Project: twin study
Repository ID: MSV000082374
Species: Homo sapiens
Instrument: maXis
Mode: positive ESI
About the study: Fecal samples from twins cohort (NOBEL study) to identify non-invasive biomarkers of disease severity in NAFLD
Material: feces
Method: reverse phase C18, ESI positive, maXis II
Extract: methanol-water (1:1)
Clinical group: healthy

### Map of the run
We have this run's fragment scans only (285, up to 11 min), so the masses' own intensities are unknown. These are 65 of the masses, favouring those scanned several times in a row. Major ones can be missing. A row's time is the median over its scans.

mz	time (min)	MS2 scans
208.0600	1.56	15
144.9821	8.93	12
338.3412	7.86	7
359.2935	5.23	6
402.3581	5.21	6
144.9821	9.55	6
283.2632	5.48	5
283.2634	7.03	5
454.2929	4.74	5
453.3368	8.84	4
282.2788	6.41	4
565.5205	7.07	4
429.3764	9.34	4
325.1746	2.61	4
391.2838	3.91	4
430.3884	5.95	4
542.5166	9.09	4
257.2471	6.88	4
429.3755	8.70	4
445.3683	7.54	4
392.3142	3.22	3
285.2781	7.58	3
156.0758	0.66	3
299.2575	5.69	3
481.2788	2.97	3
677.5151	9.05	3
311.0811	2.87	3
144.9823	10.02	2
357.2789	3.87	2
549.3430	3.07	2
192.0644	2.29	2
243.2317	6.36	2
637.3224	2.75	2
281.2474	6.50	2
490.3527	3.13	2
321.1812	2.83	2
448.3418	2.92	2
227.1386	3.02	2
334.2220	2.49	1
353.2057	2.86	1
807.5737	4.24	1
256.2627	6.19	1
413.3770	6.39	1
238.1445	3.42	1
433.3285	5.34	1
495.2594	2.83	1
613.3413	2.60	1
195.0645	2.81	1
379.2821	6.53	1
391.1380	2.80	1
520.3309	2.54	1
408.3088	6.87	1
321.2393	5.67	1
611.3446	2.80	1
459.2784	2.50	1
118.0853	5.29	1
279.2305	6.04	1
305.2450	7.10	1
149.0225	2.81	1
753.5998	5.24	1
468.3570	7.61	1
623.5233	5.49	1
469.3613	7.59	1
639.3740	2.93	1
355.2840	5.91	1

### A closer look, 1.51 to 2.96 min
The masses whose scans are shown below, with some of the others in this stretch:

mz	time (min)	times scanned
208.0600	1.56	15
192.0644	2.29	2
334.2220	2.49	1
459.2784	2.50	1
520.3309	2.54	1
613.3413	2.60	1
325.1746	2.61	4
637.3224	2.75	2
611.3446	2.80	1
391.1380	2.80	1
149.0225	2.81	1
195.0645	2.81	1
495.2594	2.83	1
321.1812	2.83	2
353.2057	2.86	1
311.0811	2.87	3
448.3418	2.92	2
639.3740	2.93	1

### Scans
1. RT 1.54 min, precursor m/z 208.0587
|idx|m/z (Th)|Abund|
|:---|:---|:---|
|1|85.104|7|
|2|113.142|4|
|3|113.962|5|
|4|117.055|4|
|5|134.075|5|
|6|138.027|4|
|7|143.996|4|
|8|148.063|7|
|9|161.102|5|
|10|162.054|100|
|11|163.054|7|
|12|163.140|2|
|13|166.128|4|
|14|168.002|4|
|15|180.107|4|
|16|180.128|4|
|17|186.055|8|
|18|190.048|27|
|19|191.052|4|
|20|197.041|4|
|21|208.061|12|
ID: C10H10NO4+; most likely C10H9NO4 as [M+H]+. No structure assigned. A better scan would help confirm this. (p = 0.89).
Assigned peaks:
- 208.061 C10H10NO4+ (precursor)
- 190.048 C10H8NO3+ loss of H2O
- 162.054 C9H8NO2+ loss of CH2O2

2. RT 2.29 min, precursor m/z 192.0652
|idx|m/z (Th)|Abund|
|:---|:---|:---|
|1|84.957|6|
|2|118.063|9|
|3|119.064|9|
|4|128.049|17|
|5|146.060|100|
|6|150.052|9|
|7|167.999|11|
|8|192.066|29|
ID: Likely (2-oxo-2,3-dihydro-1H-indol-3-yl)acetic acid, O=C(O)CC1C(O)=Nc2ccccc21 (C10H9NO3, [M+H]+). (p = 0.83).
Assigned peaks:
- 192.066 C10H10NO3+ (precursor)
- 146.060 C9H8NO+ loss of CH2O2
- 128.049 C9H6N+ loss of CH2O2 + H2O
Candidates for C10H9NO3 [M+H]+, with the chance of each:
- (2-oxo-2,3-dihydro-1H-indol-3-yl)acetic acid, O=C(O)CC1C(O)=Nc2ccccc21: 83%
- not listed: 17%

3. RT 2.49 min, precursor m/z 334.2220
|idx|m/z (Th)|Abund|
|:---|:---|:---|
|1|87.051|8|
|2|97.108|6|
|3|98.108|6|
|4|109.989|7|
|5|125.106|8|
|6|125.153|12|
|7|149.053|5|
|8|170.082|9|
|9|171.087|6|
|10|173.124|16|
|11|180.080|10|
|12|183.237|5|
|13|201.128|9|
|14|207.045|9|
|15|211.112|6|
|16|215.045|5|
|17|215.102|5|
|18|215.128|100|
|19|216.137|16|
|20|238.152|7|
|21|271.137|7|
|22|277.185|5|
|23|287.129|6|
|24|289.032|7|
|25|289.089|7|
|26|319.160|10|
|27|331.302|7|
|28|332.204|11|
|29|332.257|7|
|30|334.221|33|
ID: Small ions: 125.106 C7H13N2+. Ranked ion formulas (unconfirmed): C16H32NO6+, score 0.10.

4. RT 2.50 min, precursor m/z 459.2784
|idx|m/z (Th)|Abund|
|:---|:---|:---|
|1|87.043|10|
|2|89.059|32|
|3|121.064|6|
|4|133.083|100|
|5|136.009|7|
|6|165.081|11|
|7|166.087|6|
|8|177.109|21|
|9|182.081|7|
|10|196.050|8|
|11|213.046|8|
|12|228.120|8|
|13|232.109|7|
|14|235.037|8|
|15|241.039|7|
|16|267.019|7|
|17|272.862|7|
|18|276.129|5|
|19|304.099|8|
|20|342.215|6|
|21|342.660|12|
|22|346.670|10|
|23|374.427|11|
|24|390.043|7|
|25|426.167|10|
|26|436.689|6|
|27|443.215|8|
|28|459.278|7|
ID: Best ion formula, uncertain: C20H43O11+. Much of the strong signal is not assigned to this ion.

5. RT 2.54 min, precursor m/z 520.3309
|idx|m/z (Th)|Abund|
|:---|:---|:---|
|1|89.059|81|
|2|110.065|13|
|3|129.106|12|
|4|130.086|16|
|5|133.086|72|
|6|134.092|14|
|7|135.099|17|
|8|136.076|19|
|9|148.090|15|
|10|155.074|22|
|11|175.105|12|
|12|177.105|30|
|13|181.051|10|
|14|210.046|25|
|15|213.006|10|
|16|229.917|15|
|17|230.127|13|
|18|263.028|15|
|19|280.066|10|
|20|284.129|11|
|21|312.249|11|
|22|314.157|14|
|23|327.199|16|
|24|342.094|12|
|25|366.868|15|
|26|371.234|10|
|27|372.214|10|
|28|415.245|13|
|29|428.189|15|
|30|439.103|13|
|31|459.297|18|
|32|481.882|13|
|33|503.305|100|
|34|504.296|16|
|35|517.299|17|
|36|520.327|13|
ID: Likely undecaethylene glycol, OCCOCCOCCOCCOCCOCCOCCOCCOCCOCCOCCO (C22H46O12, [M+NH4]+).

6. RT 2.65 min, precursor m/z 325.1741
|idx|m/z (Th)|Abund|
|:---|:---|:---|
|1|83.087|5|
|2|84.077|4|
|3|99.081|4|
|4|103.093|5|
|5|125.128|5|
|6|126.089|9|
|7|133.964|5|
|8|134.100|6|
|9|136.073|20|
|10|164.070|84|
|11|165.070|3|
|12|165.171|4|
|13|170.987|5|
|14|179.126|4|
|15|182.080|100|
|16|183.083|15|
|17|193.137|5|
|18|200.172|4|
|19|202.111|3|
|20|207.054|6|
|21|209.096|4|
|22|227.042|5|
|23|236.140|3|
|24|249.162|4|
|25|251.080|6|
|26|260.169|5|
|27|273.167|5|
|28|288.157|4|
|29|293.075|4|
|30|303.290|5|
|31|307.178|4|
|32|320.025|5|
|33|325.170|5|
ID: Best ion formula, uncertain: C16H25N2O5+. A better scan would help confirm this. (p = 0.69).
Assigned peaks:
- 209.096 C15H13O+
- 182.080 C9H12NO3+
- 179.126 C8H19O4+
- 164.070 C9H10NO2+

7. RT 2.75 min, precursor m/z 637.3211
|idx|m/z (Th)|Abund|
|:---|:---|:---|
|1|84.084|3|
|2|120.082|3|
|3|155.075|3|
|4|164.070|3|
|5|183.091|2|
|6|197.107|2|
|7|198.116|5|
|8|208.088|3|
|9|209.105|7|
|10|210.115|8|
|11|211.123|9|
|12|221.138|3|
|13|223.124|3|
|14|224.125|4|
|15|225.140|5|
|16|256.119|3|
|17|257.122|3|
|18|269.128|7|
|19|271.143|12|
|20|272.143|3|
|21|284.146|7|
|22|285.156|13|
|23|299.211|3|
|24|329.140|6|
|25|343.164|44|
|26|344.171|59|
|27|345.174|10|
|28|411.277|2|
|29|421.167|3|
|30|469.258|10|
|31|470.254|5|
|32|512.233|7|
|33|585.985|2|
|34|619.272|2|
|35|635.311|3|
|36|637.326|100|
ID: Best ion formula, uncertain: C34H45N4O8+. This ion alone may not settle the call. (p = 0.53).
Assigned peaks:
- 637.326 C34H45N4O8+ (precursor)
- 344.171 C16H26NO7+
- 343.164 C19H23N2O4+
- 299.211 C19H27N2O+
- 285.156 C12H21N4O4+
- 271.143 C16H19N2O2+
- 269.128 C16H17N2O2+
- 256.119 C12H18NO5+
- 211.123 C14H15N2+
- 210.115 C14H14N2+•
- 209.105 C11H15NO3+•
- 197.107 C13H13N2+
- 183.091 C12H11N2+
- 164.070 C9H10NO2+

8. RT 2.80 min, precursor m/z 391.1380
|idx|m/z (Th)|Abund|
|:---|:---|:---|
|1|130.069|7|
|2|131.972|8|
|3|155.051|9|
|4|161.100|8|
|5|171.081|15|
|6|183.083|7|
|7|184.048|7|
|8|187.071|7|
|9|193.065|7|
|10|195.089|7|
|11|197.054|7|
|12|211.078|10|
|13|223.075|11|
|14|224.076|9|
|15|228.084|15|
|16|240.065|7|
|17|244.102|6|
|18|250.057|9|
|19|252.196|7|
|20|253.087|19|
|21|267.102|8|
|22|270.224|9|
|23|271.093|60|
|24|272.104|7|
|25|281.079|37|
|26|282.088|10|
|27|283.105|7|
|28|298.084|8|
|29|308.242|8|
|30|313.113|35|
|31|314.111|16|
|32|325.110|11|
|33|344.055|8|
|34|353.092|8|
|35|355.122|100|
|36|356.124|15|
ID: C20H23O8+; most likely C20H22O8 as [M+H]+. No structure assigned.

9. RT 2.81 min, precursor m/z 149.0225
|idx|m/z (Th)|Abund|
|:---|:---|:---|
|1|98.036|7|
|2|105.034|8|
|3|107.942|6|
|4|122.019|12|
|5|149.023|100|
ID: Ion formula C8H5O3+; adduct and structure open. May be an in-source fragment.

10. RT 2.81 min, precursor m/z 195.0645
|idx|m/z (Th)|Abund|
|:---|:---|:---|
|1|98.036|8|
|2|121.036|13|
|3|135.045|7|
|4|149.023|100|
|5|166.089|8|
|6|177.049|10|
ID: Tentatively Monoethyl phthalate, CCOC(=O)c1ccccc1C(=O)O (C10H10O4, [M+H]+). (p = 0.50).
Assigned peaks:
- 149.023 C8H5O3+ loss of C2H6O
Candidates for C10H10O4 [M+H]+, with the chance of each:
- Monoethyl phthalate, CCOC(=O)c1ccccc1C(=O)O: 50%
- not listed: 50%

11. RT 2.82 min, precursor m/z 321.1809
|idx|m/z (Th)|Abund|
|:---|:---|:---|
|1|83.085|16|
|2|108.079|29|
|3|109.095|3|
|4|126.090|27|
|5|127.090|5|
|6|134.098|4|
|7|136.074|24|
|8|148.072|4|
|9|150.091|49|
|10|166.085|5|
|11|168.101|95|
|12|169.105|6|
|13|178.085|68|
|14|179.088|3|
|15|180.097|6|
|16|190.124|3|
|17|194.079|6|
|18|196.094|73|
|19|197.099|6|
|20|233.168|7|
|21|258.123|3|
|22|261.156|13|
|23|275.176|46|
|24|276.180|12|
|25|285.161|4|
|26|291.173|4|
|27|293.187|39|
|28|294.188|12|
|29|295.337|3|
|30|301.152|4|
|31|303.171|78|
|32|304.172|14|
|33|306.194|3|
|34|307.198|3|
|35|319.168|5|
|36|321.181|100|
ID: C17H25N2O4+; most likely C17H24N2O4 as [M+H]+. No structure assigned. A better scan would help confirm this. (p = 0.81).
Assigned peaks:
- 321.181 C17H25N2O4+ (precursor)
- 303.171 C17H23N2O3+ loss of H2O
- 275.176 C16H23N2O2+ loss of CH2O2
- 178.085 C10H12NO2+
- 168.101 C9H14NO2+
- 166.085 C9H12NO2+
- 150.091 C9H12NO+
- 126.090 C7H12NO+
- 83.085 C6H11+

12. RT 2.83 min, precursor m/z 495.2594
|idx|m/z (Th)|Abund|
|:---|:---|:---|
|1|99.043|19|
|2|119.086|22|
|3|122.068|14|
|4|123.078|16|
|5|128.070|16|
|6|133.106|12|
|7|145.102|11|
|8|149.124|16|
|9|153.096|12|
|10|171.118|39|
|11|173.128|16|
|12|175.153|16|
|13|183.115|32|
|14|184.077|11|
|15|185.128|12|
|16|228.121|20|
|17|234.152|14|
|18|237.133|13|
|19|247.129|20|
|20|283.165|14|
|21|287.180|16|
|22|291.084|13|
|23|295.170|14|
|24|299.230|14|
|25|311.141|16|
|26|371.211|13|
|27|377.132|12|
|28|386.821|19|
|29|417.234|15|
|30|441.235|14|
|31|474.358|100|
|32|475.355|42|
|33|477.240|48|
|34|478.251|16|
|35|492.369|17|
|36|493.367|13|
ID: Small ions: 145.102 C11H13+, 119.086 C9H11+.

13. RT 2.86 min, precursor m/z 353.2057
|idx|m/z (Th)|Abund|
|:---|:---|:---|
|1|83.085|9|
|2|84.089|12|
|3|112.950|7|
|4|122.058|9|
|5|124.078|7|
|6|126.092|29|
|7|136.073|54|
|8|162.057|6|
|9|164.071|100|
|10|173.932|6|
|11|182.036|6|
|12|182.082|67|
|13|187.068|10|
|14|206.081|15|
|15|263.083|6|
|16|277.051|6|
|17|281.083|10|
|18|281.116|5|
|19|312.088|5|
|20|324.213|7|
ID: C18H29N2O5+; most likely C18H28N2O5 as [M+H]+. No structure assigned. A better scan would help confirm this. (p = 0.71).
Assigned peaks:
- 206.081 C11H12NO3+
- 182.082 C12H10N2+•
- 126.092 C7H12NO+
- 83.085 C6H11+

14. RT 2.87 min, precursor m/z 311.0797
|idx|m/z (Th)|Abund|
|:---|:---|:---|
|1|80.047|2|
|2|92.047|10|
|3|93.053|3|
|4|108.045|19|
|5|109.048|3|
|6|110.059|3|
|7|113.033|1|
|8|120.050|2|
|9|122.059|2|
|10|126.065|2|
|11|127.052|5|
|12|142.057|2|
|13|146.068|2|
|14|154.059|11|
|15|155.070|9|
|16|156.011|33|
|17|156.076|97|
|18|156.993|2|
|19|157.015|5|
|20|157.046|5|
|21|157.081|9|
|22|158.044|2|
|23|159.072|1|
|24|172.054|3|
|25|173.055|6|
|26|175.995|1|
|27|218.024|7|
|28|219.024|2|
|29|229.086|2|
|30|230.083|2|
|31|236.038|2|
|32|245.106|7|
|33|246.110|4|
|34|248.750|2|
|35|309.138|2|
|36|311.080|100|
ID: Likely Sulfadimethoxine, COc1cc(NS(=O)(=O)c2ccc(N)cc2)nc(OC)n1 (C12H14N4O4S, [M+H]+). (p = 0.77).
Assigned peaks:
- 311.080 C12H15N4O4S+ (precursor)
- 173.055 C6H9N2O4+
- 156.076 C6H10N3O2+ (piece *Nc1cc(OC)nc(OC)n1)
- 156.011 C6H6NO2S+ (piece *S(=O)(=O)c1ccc(N)cc1)
- 155.070 C8H11O3+
- 108.045 C6H6NO+
Candidates for C12H14N4O4S [M+H]+, with the chance of each:
- Sulfadimethoxine, COc1cc(NS(=O)(=O)c2ccc(N)cc2)nc(OC)n1: 77%
- sulphamoprine, COc1cc(OC)nc(NS(=O)(=O)c2ccc(N)cc2)n1: 9%
- Sulfadoxine, COc1ncnc(NS(=O)(=O)c2ccc(N)cc2)c1OC: 5%
- not listed: 9%

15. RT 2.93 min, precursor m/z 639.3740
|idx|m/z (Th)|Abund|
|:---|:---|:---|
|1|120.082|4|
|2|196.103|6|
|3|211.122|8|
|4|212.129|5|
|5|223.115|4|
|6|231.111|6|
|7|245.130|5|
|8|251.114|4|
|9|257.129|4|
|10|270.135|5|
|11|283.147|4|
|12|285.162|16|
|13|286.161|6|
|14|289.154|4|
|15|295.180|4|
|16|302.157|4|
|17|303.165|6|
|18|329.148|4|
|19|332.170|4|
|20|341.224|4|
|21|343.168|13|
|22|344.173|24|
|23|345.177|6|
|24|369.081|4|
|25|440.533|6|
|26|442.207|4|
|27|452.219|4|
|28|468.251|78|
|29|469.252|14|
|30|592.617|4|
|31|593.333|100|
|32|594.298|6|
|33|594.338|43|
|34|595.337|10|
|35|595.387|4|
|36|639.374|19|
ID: C35H51N4O7+; most likely C35H50N4O7 as [M+H]+. No structure assigned. (p = 0.88).
Assigned peaks:
- 639.374 C35H51N4O7+ (precursor)
- 593.333 C33H45N4O6+ loss of C2H6O
- 468.251 C28H36O6+•
- 344.173 C22H22N3O+
- 343.168 C24H23O2+
- 341.224 C26H29+
- 329.148 C18H21N2O4+
- 303.165 C12H23N4O5+
- 286.161 C9H24N3O7+
- 285.162 C22H21+
- 283.147 C22H19+
- 245.130 C19H17+
- 231.111 C13H15N2O2+
- 211.122 C14H15N2+

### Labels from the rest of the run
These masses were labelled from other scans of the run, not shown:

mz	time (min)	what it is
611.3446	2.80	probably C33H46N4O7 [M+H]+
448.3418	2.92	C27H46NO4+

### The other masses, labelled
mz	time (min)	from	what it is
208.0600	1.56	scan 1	probably C10H9NO4 [M+H]+
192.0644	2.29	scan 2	likely (2-oxo-2,3-dihydro-1H-indol-3-yl)acetic acid, C10H9NO3 [M+H]+
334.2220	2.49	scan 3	unknown
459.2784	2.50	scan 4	tentatively C20H43O11+ (the spectrum may be mixed)
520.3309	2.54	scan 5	likely undecaethylene glycol, C22H46O12 [M+NH4]+, usually a lab contaminant
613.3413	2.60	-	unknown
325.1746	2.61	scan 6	tentatively C16H25N2O5+
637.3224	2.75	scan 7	tentatively C34H45N4O8+
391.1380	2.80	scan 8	probably C20H22O8 [M+H]+
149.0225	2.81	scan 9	probably C8H5O3+
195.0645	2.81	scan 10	tentatively Monoethyl phthalate, C10H10O4 [M+H]+, usually a lab contaminant
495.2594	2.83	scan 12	unknown
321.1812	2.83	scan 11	probably C17H24N2O4 [M+H]+
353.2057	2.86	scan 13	probably C18H28N2O5 [M+H]+
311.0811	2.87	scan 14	likely Sulfadimethoxine, C12H14N4O4S [M+H]+, often an added standard
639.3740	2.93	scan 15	probably C35H50N4O7 [M+H]+